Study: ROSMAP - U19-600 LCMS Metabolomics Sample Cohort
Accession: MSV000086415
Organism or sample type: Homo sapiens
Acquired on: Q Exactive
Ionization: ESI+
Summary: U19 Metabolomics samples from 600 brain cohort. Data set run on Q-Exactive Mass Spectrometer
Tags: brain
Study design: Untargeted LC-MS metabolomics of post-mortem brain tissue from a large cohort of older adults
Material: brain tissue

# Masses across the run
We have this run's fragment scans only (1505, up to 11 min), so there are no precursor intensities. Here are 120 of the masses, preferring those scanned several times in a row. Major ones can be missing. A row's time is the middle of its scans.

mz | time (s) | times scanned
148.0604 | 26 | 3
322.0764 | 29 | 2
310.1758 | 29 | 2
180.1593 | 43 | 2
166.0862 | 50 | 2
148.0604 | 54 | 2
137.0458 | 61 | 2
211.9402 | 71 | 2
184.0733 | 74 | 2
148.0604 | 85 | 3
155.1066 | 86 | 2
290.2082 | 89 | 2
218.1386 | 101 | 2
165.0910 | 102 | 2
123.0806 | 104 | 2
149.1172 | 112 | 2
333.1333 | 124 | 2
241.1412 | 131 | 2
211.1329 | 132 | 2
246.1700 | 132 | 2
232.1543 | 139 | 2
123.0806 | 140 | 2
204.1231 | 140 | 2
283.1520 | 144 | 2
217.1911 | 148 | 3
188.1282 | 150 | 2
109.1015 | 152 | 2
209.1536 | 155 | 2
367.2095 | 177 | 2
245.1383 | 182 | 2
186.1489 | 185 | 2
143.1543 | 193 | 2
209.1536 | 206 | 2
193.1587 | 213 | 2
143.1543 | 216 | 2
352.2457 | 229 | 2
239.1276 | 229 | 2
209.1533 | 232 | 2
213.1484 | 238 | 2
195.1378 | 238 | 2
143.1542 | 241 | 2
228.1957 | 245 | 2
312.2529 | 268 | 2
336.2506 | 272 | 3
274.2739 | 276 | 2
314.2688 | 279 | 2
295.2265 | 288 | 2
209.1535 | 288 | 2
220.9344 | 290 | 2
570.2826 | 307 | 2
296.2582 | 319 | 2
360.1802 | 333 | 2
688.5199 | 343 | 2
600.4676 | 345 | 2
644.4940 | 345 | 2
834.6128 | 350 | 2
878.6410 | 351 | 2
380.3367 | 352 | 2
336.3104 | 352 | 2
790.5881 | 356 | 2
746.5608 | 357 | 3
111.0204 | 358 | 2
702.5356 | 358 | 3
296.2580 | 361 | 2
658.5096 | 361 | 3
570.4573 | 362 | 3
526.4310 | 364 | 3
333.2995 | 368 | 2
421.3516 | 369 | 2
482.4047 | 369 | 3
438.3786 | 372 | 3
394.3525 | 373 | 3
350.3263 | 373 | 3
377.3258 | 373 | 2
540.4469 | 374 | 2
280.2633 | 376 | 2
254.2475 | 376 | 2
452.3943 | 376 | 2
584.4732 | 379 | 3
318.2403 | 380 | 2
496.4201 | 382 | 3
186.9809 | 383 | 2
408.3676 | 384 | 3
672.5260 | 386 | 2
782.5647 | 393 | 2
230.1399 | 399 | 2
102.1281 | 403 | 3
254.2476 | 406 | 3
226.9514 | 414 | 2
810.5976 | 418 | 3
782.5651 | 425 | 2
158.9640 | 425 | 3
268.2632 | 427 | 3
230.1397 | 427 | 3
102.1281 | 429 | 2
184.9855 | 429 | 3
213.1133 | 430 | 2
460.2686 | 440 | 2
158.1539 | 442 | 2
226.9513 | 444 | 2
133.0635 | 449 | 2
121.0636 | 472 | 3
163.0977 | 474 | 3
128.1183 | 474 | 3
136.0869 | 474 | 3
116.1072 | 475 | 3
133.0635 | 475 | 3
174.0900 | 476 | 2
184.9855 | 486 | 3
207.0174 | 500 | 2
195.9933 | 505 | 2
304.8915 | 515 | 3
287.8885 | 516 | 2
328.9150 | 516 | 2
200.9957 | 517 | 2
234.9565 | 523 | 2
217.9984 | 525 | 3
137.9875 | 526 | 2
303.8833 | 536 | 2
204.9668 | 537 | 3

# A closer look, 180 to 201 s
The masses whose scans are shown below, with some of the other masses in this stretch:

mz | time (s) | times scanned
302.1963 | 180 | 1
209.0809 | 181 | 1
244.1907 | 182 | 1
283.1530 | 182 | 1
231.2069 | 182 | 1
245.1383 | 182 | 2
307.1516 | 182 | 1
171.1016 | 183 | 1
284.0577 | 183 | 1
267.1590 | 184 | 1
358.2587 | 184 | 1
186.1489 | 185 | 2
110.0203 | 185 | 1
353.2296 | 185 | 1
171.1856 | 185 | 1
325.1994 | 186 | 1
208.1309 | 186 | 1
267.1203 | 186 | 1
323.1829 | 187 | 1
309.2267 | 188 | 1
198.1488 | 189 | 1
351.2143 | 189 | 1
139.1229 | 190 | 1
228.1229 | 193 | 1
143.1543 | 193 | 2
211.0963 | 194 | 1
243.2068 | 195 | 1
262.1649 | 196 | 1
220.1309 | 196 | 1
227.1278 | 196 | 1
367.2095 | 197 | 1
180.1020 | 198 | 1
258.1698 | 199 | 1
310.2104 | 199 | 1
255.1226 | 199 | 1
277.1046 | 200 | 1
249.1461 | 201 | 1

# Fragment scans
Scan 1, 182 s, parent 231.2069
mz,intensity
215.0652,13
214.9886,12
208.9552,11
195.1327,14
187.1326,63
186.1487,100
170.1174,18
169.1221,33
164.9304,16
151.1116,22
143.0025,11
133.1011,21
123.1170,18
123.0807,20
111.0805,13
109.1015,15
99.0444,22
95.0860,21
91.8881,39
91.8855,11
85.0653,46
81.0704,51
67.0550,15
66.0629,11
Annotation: Neutral losses: C2H7N to 186.1487. Low-mass fragments fit 123.1170 C9H15+, 109.1015 C8H13+, 95.0860 C7H11+, 85.0653 C5H9O+.

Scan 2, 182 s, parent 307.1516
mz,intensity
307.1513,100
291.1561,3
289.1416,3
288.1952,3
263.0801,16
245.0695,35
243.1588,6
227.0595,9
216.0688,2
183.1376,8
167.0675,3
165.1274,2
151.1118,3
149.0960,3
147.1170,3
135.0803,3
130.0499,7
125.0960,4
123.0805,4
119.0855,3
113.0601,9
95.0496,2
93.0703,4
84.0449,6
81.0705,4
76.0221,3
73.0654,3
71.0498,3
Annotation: Ion formula probably C15H24NaO5+. A better scan would help confirm this.

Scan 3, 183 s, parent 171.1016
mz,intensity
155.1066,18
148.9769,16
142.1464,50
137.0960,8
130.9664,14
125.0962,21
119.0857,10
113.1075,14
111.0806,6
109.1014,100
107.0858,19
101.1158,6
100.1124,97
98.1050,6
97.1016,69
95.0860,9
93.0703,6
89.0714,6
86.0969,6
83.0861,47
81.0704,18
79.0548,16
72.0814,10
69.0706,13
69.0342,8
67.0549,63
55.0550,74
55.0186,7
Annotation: C9H15O3+; most likely C9H14O3 as [M+H]+. No structure assigned. Estimated probability 0.80.
Peak formulas, by exact mass: 125.0962: C8H13O+; 111.0806: C7H11O+; 109.1014: C8H13+; 107.0858: C8H11+; 97.1016: C7H13+; 95.0860: C7H11+; 93.0703: C7H9+; 83.0861: C6H11+; 81.0704: C6H9+; 79.0548: C6H7+; 69.0706: C5H9+; 69.0342: C4H5O+; 67.0549: C5H7+; 55.0550: C4H7+; 55.0186: C3H3O+

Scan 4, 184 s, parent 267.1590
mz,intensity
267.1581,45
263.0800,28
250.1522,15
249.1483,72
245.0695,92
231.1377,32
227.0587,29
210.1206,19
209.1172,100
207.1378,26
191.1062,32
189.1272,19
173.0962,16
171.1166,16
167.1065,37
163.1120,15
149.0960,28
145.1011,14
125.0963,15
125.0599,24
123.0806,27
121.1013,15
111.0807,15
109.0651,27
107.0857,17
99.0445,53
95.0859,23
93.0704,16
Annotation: C15H23O4+; most likely C15H22O4 as [M+H]+. No structure assigned. Estimated probability 0.78.
Peak formulas, by exact mass: 267.1581: precursor; 249.1483: C15H21O3+; 231.1377: C15H19O2+; 209.1172: C12H17O3+; 207.1378: C13H19O2+; 191.1062: C12H15O2+; 189.1272: C13H17O+; 173.0962: C12H13O+; 171.1166: C13H15+; 167.1065: C10H15O2+; 163.1120: C11H15O+; 149.0960: C10H13O+; 145.1011: C11H13+; 125.0963: C8H13O+; 125.0599: C7H9O2+; 123.0806: C8H11O+; 121.1013: C9H13+; 111.0807: C7H11O+; 109.0651: C7H9O+; 107.0857: C8H11+; 99.0445: C5H7O2+; 95.0859: C7H11+; 93.0704: C7H9+

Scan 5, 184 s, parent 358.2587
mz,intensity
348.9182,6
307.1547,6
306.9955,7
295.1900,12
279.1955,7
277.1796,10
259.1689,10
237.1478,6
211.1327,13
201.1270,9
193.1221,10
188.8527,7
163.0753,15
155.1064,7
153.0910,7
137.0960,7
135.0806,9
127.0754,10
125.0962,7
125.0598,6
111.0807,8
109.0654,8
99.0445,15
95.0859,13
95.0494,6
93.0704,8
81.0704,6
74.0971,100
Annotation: Ion formula probably C19H36NO5+. Estimated probability 0.74.
Peak formulas, by exact mass: 295.1900: C17H27O4+; 279.1955: C17H27O3+; 277.1796: C17H25O3+; 259.1689: C17H23O2+; 211.1327: C12H19O3+; 193.1221: C12H17O2+; 163.0753: C10H11O2+; 155.1064: C9H15O2+; 153.0910: C9H13O2+; 137.0960: C9H13O+; 135.0806: C9H11O+; 127.0754: C7H11O2+; 125.0962: C8H13O+; 125.0598: C7H9O2+; 111.0807: C7H11O+; 109.0654: C7H9O+; 99.0445: C5H7O2+; 95.0859: C7H11+; 95.0494: C6H7O+; 93.0704: C7H9+; 81.0704: C6H9+

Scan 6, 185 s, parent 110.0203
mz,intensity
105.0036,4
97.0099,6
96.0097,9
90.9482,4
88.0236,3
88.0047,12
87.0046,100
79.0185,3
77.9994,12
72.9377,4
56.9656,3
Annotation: Reads as inorganic or metal-containing ion. A better scan would help confirm this. Estimated probability 0.89.

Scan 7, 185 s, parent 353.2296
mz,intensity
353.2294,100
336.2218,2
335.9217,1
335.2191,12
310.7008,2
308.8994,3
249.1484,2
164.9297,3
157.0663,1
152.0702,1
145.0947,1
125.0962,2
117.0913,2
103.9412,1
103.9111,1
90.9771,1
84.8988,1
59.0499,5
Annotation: Ion formula probably C18H34NaO5+. A better scan would help confirm this.

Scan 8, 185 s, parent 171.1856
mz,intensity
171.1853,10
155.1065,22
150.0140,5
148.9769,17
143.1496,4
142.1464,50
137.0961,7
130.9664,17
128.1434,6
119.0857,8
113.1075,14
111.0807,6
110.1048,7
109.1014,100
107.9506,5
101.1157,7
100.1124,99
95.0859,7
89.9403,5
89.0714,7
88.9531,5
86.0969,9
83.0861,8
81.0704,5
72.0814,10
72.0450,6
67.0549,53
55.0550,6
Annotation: Ion formula probably C10H23N2+. Estimated probability 0.58.
Peak formulas, by exact mass: 171.1853: precursor; 128.1434: C8H18N+; 113.1075: C6H13N2+; 100.1124: C6H14N+; 86.0969: C5H12N+; 83.0861: C6H11+; 81.0704: C6H9+; 72.0814: C4H10N+; 67.0549: C5H7+; 55.0550: C4H7+

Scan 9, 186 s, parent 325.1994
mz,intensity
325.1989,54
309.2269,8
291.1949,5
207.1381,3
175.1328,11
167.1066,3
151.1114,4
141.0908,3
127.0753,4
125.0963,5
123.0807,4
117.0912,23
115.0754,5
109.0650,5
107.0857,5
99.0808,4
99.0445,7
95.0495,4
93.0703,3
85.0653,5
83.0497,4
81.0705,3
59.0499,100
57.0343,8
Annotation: Low-mass fragments fit 125.0963 C8H13O+, 117.0912 C6H13O2+, 115.0754 C6H11O2+, 107.0857 C8H11+, 99.0445 C5H7O2+.

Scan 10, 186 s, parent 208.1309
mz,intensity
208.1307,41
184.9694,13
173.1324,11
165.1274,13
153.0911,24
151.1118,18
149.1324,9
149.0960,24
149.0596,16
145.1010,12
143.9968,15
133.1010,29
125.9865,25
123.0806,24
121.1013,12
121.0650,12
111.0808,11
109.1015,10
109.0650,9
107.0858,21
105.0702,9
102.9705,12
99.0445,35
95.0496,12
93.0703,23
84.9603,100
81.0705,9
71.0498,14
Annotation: Low-mass fragments fit 111.0808 C7H11O+, 109.1015 C8H13+, 99.0445 C5H7O2+, 81.0705 C6H9+.

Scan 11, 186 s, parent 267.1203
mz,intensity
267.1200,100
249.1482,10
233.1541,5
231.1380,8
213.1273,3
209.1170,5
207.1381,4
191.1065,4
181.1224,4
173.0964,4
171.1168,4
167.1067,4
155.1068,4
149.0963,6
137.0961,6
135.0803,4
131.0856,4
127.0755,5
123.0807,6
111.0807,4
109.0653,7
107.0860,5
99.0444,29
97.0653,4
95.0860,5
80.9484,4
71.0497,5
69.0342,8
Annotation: Ion formula probably C12H20NaO5+. Estimated probability 0.56.
Peak formulas, by exact mass: 267.1200: precursor; 209.1170: C12H17O3+; 191.1065: C12H15O2+; 181.1224: C11H17O2+; 173.0964: C12H13O+; 167.1067: C10H15O2+; 155.1068: C9H15O2+; 149.0963: C10H13O+; 137.0961: C9H13O+; 135.0803: C9H11O+; 131.0856: C10H11+; 127.0755: C7H11O2+; 123.0807: C8H11O+; 111.0807: C7H11O+; 109.0653: C7H9O+; 107.0860: C8H11+; 99.0444: C5H7O2+; 97.0653: C6H9O+; 95.0860: C7H11+; 71.0497: C4H7O+; 69.0342: C4H5O+

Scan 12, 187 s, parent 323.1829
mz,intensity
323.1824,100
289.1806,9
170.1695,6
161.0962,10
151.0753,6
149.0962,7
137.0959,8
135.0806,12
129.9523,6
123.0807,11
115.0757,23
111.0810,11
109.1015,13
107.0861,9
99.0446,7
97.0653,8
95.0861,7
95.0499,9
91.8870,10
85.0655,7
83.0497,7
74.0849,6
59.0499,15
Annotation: Ion formula probably C16H28NaO5+. Another ion of the same compound would help confirm this. Estimated probability 0.71.
Peak formulas, by exact mass: 323.1824: precursor; 161.0962: C11H13O+; 151.0753: C9H11O2+; 149.0962: C10H13O+; 137.0959: C9H13O+; 135.0806: C9H11O+; 123.0807: C8H11O+; 115.0757: C6H11O2+; 111.0810: C7H11O+; 109.1015: C8H13+; 107.0861: C8H11+; 99.0446: C5H7O2+; 97.0653: C6H9O+; 95.0861: C7H11+; 95.0499: C6H7O+; 85.0655: C5H9O+; 83.0497: C5H7O+; 59.0499: C3H7O+

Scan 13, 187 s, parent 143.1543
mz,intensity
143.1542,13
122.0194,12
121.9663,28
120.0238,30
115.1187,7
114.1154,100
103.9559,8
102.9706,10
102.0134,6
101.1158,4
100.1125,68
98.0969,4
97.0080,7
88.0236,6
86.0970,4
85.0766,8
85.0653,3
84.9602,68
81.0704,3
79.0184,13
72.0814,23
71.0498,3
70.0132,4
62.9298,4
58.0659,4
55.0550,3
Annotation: C8H19N2+; most likely C8H18N2 as [M+H]+. No structure assigned. Estimated probability 0.73.
Peak formulas, by exact mass: 143.1542: precursor; 100.1125: C6H14N+; 85.0766: C4H9N2+; 72.0814: C4H10N+

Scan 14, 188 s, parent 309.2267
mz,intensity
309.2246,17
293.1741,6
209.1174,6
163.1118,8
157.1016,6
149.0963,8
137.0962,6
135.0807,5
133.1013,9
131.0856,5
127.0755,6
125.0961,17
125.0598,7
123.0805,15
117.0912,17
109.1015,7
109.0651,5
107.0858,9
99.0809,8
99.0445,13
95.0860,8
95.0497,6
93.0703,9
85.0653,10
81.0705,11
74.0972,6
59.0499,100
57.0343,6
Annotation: C15H33O6+; most likely C15H32O6 as [M+H]+. No structure assigned. Estimated probability 0.73.
Peak formulas, by exact mass: 309.2246: precursor; 163.1118: C11H15O+; 157.1016: C12H13+; 149.0963: C10H13O+; 137.0962: C9H13O+; 135.0807: C9H11O+; 133.1013: C10H13+; 131.0856: C10H11+; 127.0755: C7H11O2+; 125.0961: C8H13O+; 125.0598: C7H9O2+; 123.0805: C8H11O+; 117.0912: C6H13O2+; 109.1015: C8H13+; 109.0651: C7H9O+; 107.0858: C8H11+; 99.0809: C6H11O+; 99.0445: C5H7O2+; 95.0860: C7H11+; 95.0497: C6H7O+; 93.0703: C7H9+; 85.0653: C5H9O+; 81.0705: C6H9+; 59.0499: C3H7O+; 57.0343: C3H5O+
Chance of each structure for C15H32O6 [M+H]+: PPG (5), CC(O)COC(C)COC(C)COC(C)COC(C)CO (0.22); 2-[2-(2-hydroxypropoxy)propoxy]-7-methyloctane-1,5,7-triol, CC(O)COC(C)COC(CO)CCC(O)CC(C)(C)O (0.05); 2-[2,2-bis(2-hydroxypropoxymethyl)butoxy]propan-1-ol, CCC(COCC(C)O)(COCC(C)O)COC(C)CO (0.04); CC(O)COC(C)COCC(C)OCC(C)OCC(C)O (0.04); something else (0.65)

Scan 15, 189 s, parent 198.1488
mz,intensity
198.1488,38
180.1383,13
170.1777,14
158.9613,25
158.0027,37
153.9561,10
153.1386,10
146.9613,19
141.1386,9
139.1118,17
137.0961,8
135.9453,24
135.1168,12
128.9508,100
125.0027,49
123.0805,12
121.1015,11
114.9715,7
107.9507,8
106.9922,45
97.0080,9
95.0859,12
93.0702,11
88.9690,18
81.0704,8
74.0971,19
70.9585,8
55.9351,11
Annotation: Ion formula probably C11H20NO2+. A better scan would help confirm this. Much of the strong signal is not assigned to this ion.

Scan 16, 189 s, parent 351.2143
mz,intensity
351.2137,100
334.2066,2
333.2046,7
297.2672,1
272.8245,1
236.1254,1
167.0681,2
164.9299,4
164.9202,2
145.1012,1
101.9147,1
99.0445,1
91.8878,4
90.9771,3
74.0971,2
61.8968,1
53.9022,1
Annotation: Ion formula probably C18H32NaO5+. A better scan would help confirm this.

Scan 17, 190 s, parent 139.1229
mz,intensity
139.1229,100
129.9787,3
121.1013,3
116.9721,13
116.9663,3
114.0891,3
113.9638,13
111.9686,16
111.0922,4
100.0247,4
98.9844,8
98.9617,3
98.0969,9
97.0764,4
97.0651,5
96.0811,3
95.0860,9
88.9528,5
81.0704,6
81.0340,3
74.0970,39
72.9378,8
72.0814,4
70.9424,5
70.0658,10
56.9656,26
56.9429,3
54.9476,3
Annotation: Ion formula probably C8H15N2+. This spectrum alone may not be enough to confirm it.

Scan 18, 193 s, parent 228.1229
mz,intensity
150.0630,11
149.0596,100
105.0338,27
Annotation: [M+NH4]+ of C11H14O4, probably 2-(2-Hydroxyethoxy)ethyl benzoate, O=C(OCCOCCO)c1ccccc1. Estimated probability 0.82. Class: Benzene and substituted derivatives.
Peak formulas, by exact mass: 149.0596: C9H9O2+ (piece *CCOC(=O)c1ccccc1); 105.0338: C7H5O+ benzoyl
Chance of each structure for C11H14O4 [M+NH4]+: 2-(2-Hydroxyethoxy)ethyl benzoate, O=C(OCCOCCO)c1ccccc1 (0.82); something else (0.18)

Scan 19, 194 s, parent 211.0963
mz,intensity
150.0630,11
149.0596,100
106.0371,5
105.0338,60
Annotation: Comes out with scan 18, and together they fit one molecule, C11H14O4, as [M+NH4]+ there and [M+H]+ here. [M+H]+ of C11H14O4, probably 2-(2-Hydroxyethoxy)ethyl benzoate, O=C(OCCOCCO)c1ccccc1. Estimated probability 0.76. Class: Benzene and substituted derivatives.
Peak formulas, by exact mass: 149.0596: C9H9O2+ (piece *CCOC(=O)c1ccccc1); 105.0338: C7H5O+ benzoyl
Chance of each structure for C11H14O4 [M+H]+: 2-(2-Hydroxyethoxy)ethyl benzoate, O=C(OCCOCCO)c1ccccc1 (0.76); something else (0.24)

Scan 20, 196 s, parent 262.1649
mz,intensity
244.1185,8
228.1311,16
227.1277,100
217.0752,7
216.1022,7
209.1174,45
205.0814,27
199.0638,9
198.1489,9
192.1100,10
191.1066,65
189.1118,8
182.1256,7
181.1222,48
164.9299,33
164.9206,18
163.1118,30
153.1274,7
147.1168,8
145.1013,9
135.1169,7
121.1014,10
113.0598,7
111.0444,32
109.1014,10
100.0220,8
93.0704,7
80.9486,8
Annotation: C12H24NO5+; most likely C12H20O5 as [M+NH4]+. No structure assigned. Estimated probability 0.94.
Peak formulas, by exact mass: 227.1277: C12H19O4+; 209.1174: C12H17O3+; 198.1489: C11H20NO2+; 191.1066: C12H15O2+; 189.1118: C9H17O4+; 181.1222: C11H17O2+; 163.1118: C11H15O+; 153.1274: C10H17O+; 147.1168: C11H15+; 145.1013: C11H13+; 135.1169: C10H15+; 121.1014: C9H13+; 113.0598: C6H9O2+; 111.0444: C6H7O2+; 109.1014: C8H13+; 93.0704: C7H9+

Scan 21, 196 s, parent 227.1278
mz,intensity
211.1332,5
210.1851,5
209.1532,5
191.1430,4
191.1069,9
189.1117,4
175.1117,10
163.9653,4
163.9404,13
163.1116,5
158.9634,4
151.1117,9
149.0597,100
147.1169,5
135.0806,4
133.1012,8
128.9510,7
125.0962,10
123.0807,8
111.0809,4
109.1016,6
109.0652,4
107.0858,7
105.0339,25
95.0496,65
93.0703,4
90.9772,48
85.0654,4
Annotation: Ion formula C12H19O4+; adduct and structure open. Possibly formed in the source. Estimated probability 0.99.
Peak formulas, by exact mass: 191.1069: C12H15O2+; 189.1117: C9H17O4+; 163.1116: C11H15O+; 151.1117: C10H15O+; 149.0597: C9H9O2+; 147.1169: C11H15+; 135.0806: C9H11O+; 133.1012: C10H13+; 125.0962: C8H13O+; 123.0807: C8H11O+; 109.1016: C8H13+; 109.0652: C7H9O+; 107.0858: C8H11+; 105.0339: C7H5O+; 95.0496: C6H7O+

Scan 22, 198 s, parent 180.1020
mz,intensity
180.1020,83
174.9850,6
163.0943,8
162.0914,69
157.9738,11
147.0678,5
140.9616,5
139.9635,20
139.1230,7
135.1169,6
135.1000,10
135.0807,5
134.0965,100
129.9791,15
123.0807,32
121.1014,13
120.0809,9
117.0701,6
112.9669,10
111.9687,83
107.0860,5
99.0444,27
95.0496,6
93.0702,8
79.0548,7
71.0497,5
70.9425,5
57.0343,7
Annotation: C10H14NO2+; most likely C10H13NO2 as [M+H]+. No structure assigned. Estimated probability 0.94.
Peak formulas, by exact mass: 180.1020: precursor; 162.0914: C10H12NO+; 135.0807: C9H11O+; 134.0965: C9H12N+; 123.0807: C8H11O+; 121.1014: C9H13+; 120.0809: C8H10N+; 117.0701: C9H9+; 107.0860: C8H11+; 99.0444: C5H7O2+; 95.0496: C6H7O+; 93.0702: C7H9+; 79.0548: C6H7+; 71.0497: C4H7O+; 57.0343: C3H5O+

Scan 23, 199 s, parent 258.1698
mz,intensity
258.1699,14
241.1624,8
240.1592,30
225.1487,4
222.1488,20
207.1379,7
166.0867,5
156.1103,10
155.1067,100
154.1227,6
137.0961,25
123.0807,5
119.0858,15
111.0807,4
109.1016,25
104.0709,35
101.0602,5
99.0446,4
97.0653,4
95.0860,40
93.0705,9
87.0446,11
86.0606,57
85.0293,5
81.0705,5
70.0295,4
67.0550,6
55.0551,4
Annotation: C13H24NO4+; most likely C13H23NO4 as [M+H]+. No structure assigned. Estimated probability 0.88.
Peak formulas, by exact mass: 258.1699: precursor; 240.1592: C13H22NO3+; 222.1488: C13H20NO2+; 155.1067: C9H15O2+; 154.1227: C9H16NO+; 137.0961: C9H13O+; 123.0807: C8H11O+; 119.0858: C9H11+; 109.1016: C8H13+; 104.0709: C4H10NO2+; 101.0602: C5H9O2+; 95.0860: C7H11+; 93.0705: C7H9+; 87.0446: C4H7O2+; 86.0606: C4H8NO+; 85.0293: C4H5O2+; 81.0705: C6H9+; 70.0295: C3H4NO+; 67.0550: C5H7+

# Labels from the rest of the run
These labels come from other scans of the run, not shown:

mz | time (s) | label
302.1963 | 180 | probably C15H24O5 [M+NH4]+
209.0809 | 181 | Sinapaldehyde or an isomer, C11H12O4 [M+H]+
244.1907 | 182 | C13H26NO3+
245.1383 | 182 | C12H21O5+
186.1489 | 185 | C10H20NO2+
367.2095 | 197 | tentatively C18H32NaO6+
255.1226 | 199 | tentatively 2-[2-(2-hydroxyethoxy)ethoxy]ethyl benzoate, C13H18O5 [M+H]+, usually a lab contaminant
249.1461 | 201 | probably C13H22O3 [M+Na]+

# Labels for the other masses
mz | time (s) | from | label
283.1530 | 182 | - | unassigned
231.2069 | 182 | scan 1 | unassigned
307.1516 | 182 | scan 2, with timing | probably [M+Na]+ of the molecule that gives 302.1963 (C15H24O5)
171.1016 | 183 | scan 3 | probably C9H14O3 [M+H]+
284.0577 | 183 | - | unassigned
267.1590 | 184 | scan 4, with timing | probably [M+H-H2O]+ of the molecule that gives 302.1963 (C15H24O5)
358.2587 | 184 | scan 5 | tentatively C19H36NO5+
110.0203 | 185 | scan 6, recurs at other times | probably an inorganic or metal-containing ion (perhaps background, or a peak's tail)
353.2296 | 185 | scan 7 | tentatively C18H34NaO5+
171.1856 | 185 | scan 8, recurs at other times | tentatively C10H23N2+ (perhaps background, or a peak's tail)
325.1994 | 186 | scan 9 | unassigned
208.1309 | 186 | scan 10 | unassigned
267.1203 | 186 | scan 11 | tentatively C12H20NaO5+
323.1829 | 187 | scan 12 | tentatively C16H28NaO5+
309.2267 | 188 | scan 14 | probably C15H32O6 [M+H]+
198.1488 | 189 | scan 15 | tentatively C11H20NO2+ (the spectrum may be mixed)
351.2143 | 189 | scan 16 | tentatively C18H32NaO5+
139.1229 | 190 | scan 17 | tentatively C8H15N2+
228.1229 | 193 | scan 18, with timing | probably [M+NH4]+ of the molecule that gives 211.0963 (likely 2-(2-Hydroxyethoxy)ethyl benzoate), usually a lab contaminant
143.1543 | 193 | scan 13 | probably C8H18N2 [M+H]+
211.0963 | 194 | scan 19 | likely 2-(2-Hydroxyethoxy)ethyl benzoate, C11H14O4 [M+H]+, usually a lab contaminant
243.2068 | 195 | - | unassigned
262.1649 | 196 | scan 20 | probably C12H20O5 [M+NH4]+
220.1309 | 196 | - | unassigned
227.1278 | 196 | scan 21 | C12H19O4+
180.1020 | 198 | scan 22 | probably C10H13NO2 [M+H]+
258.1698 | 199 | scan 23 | probably C13H23NO4 [M+H]+
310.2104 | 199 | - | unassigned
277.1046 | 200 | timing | probably [M+Na]+ of the molecule that gives 255.1226 (tentatively 2-[2-(2-hydroxyethoxy)ethoxy]ethyl benzoate), usually a lab contaminant

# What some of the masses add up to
- At 180 s, 3 masses probably come from one molecule, C15H24O5: 302.1963 [M+NH4]+, 307.1516 [M+Na]+ and 267.1590 [M+H-H2O]+.
- At 194 s, 2 masses probably come from one molecule, likely 2-(2-Hydroxyethoxy)ethyl benzoate (C11H14O4), usually a lab contaminant: 211.0963 [M+H]+ and 228.1229 [M+NH4]+.
- At 199 s, 2 masses probably come from one molecule, tentatively 2-[2-(2-hydroxyethoxy)ethoxy]ethyl benzoate (C13H18O5), usually a lab contaminant: 255.1226 [M+H]+ and 277.1046 [M+Na]+.